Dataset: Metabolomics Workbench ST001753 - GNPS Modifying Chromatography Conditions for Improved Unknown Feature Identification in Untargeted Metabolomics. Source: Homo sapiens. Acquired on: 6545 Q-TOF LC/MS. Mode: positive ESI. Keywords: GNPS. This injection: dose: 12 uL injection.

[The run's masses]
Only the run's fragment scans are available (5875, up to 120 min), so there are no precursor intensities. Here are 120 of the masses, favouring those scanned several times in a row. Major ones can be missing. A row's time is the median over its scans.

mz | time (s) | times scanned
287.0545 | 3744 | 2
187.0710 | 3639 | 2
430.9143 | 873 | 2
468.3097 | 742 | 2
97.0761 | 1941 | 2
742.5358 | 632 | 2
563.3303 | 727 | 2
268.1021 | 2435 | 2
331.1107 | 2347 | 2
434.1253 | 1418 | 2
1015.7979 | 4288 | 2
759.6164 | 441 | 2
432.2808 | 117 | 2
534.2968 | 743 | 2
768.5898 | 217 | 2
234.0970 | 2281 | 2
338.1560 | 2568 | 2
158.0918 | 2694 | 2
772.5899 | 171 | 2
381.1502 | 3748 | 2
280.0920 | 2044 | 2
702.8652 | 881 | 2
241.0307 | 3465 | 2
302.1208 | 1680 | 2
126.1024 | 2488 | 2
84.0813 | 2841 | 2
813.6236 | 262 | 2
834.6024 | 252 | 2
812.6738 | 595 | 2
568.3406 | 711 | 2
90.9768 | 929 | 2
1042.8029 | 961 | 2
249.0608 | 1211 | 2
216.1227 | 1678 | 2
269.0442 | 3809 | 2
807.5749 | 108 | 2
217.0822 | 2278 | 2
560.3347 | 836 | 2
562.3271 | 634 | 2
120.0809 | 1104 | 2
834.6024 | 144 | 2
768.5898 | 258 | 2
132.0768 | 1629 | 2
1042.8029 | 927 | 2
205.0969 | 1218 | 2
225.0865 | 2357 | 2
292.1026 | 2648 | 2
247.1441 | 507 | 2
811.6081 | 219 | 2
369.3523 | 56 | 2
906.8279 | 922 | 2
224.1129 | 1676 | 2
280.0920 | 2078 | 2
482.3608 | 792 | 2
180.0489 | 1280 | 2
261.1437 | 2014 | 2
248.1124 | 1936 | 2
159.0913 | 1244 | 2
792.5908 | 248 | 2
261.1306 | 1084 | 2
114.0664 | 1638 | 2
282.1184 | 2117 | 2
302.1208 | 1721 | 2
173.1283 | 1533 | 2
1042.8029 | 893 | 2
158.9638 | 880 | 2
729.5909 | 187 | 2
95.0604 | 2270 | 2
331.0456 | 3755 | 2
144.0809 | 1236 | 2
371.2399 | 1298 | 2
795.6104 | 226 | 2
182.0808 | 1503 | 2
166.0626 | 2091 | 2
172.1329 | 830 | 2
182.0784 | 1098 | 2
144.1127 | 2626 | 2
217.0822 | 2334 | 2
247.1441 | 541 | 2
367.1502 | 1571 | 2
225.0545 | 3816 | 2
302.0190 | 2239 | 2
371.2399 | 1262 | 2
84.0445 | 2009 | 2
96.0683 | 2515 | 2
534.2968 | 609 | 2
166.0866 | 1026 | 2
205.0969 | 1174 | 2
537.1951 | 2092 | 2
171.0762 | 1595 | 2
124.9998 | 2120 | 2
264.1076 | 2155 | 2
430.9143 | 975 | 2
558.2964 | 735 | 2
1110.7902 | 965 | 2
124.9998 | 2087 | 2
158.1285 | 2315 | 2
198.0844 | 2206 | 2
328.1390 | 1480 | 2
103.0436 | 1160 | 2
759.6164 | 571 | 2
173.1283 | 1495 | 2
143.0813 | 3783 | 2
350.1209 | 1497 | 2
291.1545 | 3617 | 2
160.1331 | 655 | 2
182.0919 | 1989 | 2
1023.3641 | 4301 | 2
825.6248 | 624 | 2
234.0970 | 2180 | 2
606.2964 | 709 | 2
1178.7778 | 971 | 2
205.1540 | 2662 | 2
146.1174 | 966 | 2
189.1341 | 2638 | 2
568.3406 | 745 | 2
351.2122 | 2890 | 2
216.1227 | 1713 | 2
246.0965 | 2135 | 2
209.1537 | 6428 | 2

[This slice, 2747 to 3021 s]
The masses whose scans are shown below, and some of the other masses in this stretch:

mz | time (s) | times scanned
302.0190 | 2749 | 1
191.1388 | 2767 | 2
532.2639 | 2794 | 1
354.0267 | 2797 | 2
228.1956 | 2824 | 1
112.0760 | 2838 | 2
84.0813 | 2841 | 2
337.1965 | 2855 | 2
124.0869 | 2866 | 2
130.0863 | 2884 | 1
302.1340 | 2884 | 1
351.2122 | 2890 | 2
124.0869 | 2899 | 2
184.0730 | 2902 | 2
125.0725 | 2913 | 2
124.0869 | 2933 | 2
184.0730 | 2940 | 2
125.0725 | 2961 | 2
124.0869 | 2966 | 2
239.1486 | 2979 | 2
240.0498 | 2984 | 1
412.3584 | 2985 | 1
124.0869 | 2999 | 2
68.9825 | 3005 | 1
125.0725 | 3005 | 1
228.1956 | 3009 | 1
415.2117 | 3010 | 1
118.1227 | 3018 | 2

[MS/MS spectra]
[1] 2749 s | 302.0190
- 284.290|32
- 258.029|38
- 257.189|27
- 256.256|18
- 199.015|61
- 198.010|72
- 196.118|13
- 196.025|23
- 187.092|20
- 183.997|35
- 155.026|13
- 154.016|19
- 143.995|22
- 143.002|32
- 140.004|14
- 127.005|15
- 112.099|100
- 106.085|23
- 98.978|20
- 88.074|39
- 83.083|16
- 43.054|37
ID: Mass differences fit CO2 to 258.029. Fragments with one fitting formula: 43.054 C3H7+. Formula: undetermined. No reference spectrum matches.

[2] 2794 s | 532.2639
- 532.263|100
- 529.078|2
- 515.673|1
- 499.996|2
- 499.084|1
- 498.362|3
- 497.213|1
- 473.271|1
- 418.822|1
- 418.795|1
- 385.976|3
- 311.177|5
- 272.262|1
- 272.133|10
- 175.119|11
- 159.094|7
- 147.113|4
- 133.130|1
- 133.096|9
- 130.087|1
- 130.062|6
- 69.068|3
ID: Fragments with one fitting formula: 147.113 C6H15N2O2+, 130.087 C6H12NO2+. Formula: undetermined. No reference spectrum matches.

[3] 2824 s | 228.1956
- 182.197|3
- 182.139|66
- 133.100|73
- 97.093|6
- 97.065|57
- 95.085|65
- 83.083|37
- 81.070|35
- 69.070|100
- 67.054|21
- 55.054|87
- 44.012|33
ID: Ion formula C13H26NO2+; adduct and structure open.
Annotated peaks:
- m/z 97.065 C6H9O+
- m/z 95.085 C7H11+
- m/z 81.070 C6H9+
- m/z 69.070 C5H9+
- m/z 67.054 C5H7+
- m/z 55.054 C4H7+

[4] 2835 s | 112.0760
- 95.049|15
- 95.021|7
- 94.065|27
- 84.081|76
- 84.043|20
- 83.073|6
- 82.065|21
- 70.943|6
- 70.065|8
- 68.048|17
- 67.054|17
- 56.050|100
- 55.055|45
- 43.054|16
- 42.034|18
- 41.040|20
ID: Ion formula C6H10NO+; adduct and structure open.
Annotated peaks:
- m/z 95.049 C6H7O+ (loss of NH3)
- m/z 94.065 C6H8N+ (loss of H2O)
- m/z 84.081 C5H10N+ (loss of CO)
- m/z 84.043 C4H6NO+ (loss of C2H4)
- m/z 82.065 C5H8N+ (loss of CH2O)
- m/z 70.065 C4H8N+ (loss of C2H2O)
- m/z 67.054 C5H7+ (loss of CH3NO)
- m/z 56.050 C3H6N+ (loss of C3H4O)
- m/z 55.055 C4H7+ (loss of C2H3NO)
- m/z 43.054 C3H7+ (loss of C3H3NO)
- m/z 42.034 C2H4N+ (loss of C4H6O)

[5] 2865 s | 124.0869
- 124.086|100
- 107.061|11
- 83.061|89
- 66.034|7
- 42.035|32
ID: Ion formula C6H10N3+; adduct and structure open. This scan alone may not settle the call.
Annotated peaks:
- m/z 124.086 C6H10N3+ precursor
- m/z 107.061 C6H7N2+ (loss of NH3)
- m/z 83.061 C4H7N2+ (loss of C2H3N)
- m/z 66.034 C4H4N+ (loss of C2H6N2)
- m/z 42.035 C2H4N+ (loss of C4H6N2)

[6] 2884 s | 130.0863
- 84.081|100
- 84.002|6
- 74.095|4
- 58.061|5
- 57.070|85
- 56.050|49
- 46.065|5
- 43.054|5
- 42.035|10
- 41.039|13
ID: C6H12NO2+; most likely C6H11NO2 as [M+H]+. No structure assigned. Class: Carboxylic acids and derivatives.
Annotated peaks:
- m/z 84.081 C5H10N+ (loss of CH2O2)
- m/z 57.070 C4H9+ (loss of C2H3NO2)
- m/z 56.050 C3H6N+ (loss of C3H6O2)
- m/z 46.065 C2H8N+ (loss of C4H4O2)
- m/z 43.054 C3H7+ (loss of C3H5NO2)
- m/z 42.035 C2H4N+ (loss of C4H8O2)
- m/z 41.039 C3H5+ (loss of C3H7NO2)

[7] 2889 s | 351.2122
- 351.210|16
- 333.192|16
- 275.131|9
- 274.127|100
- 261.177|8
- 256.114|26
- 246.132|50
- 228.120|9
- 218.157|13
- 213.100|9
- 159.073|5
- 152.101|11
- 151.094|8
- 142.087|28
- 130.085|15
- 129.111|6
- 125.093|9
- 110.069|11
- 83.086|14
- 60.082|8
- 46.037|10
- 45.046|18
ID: Fragments with one fitting formula: 142.087 C7H12NO2+, 83.086 C6H11+, 60.082 C3H10N+. Formula: undetermined. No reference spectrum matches.

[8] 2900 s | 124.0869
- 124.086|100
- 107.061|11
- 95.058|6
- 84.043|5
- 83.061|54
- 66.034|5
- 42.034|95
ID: Ion formula C6H10N3+; adduct and structure open. May be an in-source fragment.
Annotated peaks:
- m/z 124.086 C6H10N3+ precursor
- m/z 107.061 C6H7N2+ (loss of NH3)
- m/z 83.061 C4H7N2+ (loss of C2H3N)
- m/z 66.034 C4H4N+ (loss of C2H6N2)
- m/z 42.034 C2H4N+ (loss of C4H6N2)

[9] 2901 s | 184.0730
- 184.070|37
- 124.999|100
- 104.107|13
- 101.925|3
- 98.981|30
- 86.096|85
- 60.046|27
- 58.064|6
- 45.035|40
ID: Ion formula C5H15NO4P+; adduct and structure open.
Annotated peaks:
- m/z 124.999 C2H6O4P+ (loss of C3H9N)
- m/z 104.107 C5H14NO+ (loss of HPO3)
- m/z 86.096 C5H12N+ (loss of H3PO4)
- m/z 58.064 C3H8N+

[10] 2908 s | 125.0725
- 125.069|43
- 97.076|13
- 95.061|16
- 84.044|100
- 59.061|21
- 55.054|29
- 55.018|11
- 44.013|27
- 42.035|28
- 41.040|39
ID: Ion formula C6H9N2O+; adduct and structure open.
Annotated peaks:
- m/z 97.076 C5H9N2+ (loss of CO)
- m/z 95.061 C5H7N2+ (loss of CH2O)
- m/z 84.044 C4H6NO+ (loss of C2H3N)
- m/z 59.061 C2H7N2+ (loss of C4H2O)
- m/z 55.054 C4H7+ (loss of C2H2N2O)
- m/z 55.018 C3H3O+ (loss of C3H6N2)
- m/z 44.013 CH2NO+ (loss of C5H7N)

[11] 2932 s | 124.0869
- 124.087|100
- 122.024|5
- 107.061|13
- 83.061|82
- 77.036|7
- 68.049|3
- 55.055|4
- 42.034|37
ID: Ion formula C6H10N3+; adduct and structure open.
Annotated peaks:
- m/z 124.087 C6H10N3+ precursor
- m/z 107.061 C6H7N2+ (loss of NH3)
- m/z 83.061 C4H7N2+ (loss of C2H3N)
- m/z 55.055 C4H7+ (loss of C2H3N3)
- m/z 42.034 C2H4N+ (loss of C4H6N2)

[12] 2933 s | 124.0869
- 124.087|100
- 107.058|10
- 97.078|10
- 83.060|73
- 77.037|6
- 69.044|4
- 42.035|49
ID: Ion formula C6H10N3+; adduct and structure open.
Annotated peaks:
- m/z 124.087 C6H10N3+ precursor
- m/z 83.060 C4H7N2+ (loss of C2H3N)
- m/z 69.044 C3H5N2+ (loss of C3H5N)
- m/z 42.035 C2H4N+ (loss of C4H6N2)

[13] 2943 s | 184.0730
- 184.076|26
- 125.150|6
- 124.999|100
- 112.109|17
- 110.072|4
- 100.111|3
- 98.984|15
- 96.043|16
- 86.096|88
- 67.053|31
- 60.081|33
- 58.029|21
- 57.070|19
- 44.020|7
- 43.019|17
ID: Ion formula C5H15NO4P+; adduct and structure open.
Annotated peaks:
- m/z 124.999 C2H6O4P+ (loss of C3H9N)
- m/z 98.984 H4O4P+ (loss of C5H11N)
- m/z 86.096 C5H12N+ (loss of H3PO4)
- m/z 60.081 C3H10N+
- m/z 58.029 C2H4NO+
- m/z 57.070 C4H9+

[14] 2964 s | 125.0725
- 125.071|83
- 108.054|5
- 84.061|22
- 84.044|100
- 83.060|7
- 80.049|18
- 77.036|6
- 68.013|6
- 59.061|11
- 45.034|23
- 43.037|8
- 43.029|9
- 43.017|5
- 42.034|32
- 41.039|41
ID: Ion formula C6H9N2O+; adduct and structure open.
Annotated peaks:
- m/z 125.071 C6H9N2O+ precursor
- m/z 84.044 C4H6NO+ (loss of C2H3N)
- m/z 83.060 C4H7N2+ (loss of C2H2O)
- m/z 80.049 C5H6N+ (loss of CH3NO)
- m/z 68.013 C3H2NO+ (loss of C3H7N)
- m/z 59.061 C2H7N2+ (loss of C4H2O)
- m/z 45.034 C2H5O+ (loss of C4H4N2)
- m/z 43.017 C2H3O+ (loss of C4H6N2)
- m/z 42.034 C2H4N+ (loss of C4H5NO)
- m/z 41.039 C3H5+ (loss of C3H4N2O)

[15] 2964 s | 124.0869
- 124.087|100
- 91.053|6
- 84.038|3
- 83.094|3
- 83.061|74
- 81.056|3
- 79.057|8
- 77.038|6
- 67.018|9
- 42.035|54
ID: Ion formula C6H10N3+; adduct and structure open.
Annotated peaks:
- m/z 124.087 C6H10N3+ precursor
- m/z 83.061 C4H7N2+ (loss of C2H3N)
- m/z 42.035 C2H4N+ (loss of C4H6N2)

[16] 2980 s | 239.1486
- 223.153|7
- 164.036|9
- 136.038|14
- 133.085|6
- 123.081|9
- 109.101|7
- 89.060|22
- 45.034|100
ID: C10H23O6+; most likely C10H22O6 as [M+H]+. No structure assigned.
Annotated peaks:
- m/z 133.085 C6H13O3+
- m/z 123.081 C8H11O+
- m/z 109.101 C8H13+
- m/z 89.060 C4H9O2+
- m/z 45.034 C2H5O+
Ranked candidates for C10H22O6 [M+H]+:
- pentaethylene glycol, OCCOCCOCCOCCOCCO 0.49
- other 0.51

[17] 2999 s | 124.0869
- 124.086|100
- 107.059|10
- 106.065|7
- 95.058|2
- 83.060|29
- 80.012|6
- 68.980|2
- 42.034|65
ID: Ion formula C6H10N3+; adduct and structure open.
Annotated peaks:
- m/z 124.086 C6H10N3+ precursor
- m/z 83.060 C4H7N2+ (loss of C2H3N)
- m/z 42.034 C2H4N+ (loss of C4H6N2)

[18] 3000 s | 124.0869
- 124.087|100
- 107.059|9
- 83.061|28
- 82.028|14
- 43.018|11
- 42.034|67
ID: Ion formula C6H10N3+; adduct and structure open. Class: Organonitrogen compounds.
Annotated peaks:
- m/z 124.087 C6H10N3+ precursor
- m/z 83.061 C4H7N2+ (loss of C2H3N)
- m/z 42.034 C2H4N+ (loss of C4H6N2)

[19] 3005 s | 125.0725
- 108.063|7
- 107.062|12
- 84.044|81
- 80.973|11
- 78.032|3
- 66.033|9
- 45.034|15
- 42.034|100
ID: Ion formula C6H9N2O+; adduct and structure open.
Annotated peaks:
- m/z 84.044 C4H6NO+ (loss of C2H3N)
- m/z 66.033 C4H4N+ (loss of C2H5NO)
- m/z 45.034 C2H5O+ (loss of C4H4N2)
- m/z 42.034 C2H4N+ (loss of C4H5NO)

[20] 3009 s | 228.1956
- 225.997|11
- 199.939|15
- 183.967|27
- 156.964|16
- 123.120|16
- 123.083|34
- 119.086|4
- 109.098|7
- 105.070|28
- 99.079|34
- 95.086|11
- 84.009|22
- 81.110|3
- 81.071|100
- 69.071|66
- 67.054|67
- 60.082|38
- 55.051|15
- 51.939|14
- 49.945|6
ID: Ion formula C13H26NO2+; adduct and structure open.
Annotated peaks:
- m/z 119.086 C9H11+
- m/z 105.070 C8H9+
- m/z 95.086 C7H11+
- m/z 81.071 C6H9+
- m/z 69.071 C5H9+
- m/z 67.054 C5H7+

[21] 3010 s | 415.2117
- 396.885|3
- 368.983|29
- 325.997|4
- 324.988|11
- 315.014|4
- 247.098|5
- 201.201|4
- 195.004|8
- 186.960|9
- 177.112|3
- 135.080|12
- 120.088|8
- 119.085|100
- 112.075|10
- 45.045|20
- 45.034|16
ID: C24H31O6+; most likely C24H30O6 as [M+H]+. No structure assigned.
Annotated peaks:
- m/z 135.080 C9H11O+
- m/z 119.085 C9H11+
- m/z 45.034 C2H5O+

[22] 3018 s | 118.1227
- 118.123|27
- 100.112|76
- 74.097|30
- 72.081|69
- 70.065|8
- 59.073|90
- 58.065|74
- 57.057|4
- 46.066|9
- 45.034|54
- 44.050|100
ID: C6H15NO, seen as [M+H]+. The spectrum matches N,N-Diethylethanolamine, CCN(CC)CCO (MSI level 2). Compound class: Organic nitrogen compounds > Organonitrogen compounds.
Annotated peaks:
- m/z 118.123 C6H16NO+ precursor
- m/z 100.112 C6H14N+ (loss of H2O)
- m/z 74.097 C4H12N+ (loss of C2H4O)
- m/z 72.081 C4H10N+ (loss of C2H6O)
- m/z 70.065 C4H8N+
- m/z 58.065 C3H8N+ (loss of C3H8O)
- m/z 46.066 C2H8N+ (loss of C4H8O)
- m/z 45.034 C2H5O+ (loss of C4H11N)
- m/z 44.050 C2H6N+ (loss of C4H10O)

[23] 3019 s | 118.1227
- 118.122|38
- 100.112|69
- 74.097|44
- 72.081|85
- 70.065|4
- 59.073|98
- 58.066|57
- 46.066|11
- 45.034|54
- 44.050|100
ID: C6H15NO, seen as [M+H]+. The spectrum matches N,N-Diethylethanolamine, CCN(CC)CCO (MSI level 2). (Organonitrogen compounds).
Annotated peaks:
- m/z 118.122 C6H16NO+ precursor
- m/z 100.112 C6H14N+ (loss of H2O)
- m/z 74.097 C4H12N+ (loss of C2H4O)
- m/z 72.081 C4H10N+ (loss of C2H6O)
- m/z 70.065 C4H8N+
- m/z 58.066 C3H8N+ (loss of C3H8O)
- m/z 46.066 C2H8N+ (loss of C4H8O)
- m/z 45.034 C2H5O+ (loss of C4H11N)
- m/z 44.050 C2H6N+ (loss of C4H10O)

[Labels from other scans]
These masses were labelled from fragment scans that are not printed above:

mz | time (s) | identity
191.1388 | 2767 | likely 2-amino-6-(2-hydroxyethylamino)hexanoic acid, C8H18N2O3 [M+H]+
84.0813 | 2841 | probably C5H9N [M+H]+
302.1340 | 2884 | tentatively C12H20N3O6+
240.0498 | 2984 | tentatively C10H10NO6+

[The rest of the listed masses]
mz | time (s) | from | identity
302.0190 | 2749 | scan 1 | unknown
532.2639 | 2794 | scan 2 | unknown
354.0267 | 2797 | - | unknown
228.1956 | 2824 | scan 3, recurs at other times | C13H26NO2+ (perhaps background, or a peak's tail)
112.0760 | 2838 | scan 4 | C6H10NO+
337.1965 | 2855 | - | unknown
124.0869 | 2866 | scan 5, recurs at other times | probably C6H10N3+ (perhaps background, or a peak's tail)
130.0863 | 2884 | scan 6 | probably C6H11NO2 [M+H]+
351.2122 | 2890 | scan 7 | unknown
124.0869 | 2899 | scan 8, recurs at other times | C6H10N3+ (perhaps background, or a peak's tail)
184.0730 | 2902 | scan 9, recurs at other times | C5H15NO4P+ (perhaps background, or a peak's tail)
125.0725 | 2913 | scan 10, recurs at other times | C6H9N2O+ (perhaps background, or a peak's tail)
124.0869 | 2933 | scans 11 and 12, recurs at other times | C6H10N3+ (perhaps background, or a peak's tail)
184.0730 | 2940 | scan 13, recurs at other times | C5H15NO4P+ (perhaps background, or a peak's tail)
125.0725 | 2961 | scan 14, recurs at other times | C6H9N2O+ (perhaps background, or a peak's tail)
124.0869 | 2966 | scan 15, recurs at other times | C6H10N3+ (perhaps background, or a peak's tail)
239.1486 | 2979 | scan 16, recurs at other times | probably C10H22O6 [M+H]+ (perhaps background, or a peak's tail)
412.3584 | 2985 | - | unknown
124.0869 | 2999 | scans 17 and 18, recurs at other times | C6H10N3+ (perhaps background, or a peak's tail)
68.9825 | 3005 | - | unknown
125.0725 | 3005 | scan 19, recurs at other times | C6H9N2O+ (perhaps background, or a peak's tail)
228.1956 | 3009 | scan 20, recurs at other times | C13H26NO2+ (perhaps background, or a peak's tail)
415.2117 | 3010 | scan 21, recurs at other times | probably C24H30O6 [M+H]+ (perhaps background, or a peak's tail)
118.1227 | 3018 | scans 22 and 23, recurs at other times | putatively N,N-Diethylethanolamine, C6H15NO [M+H]+, usually a lab contaminant (perhaps background, or a peak's tail)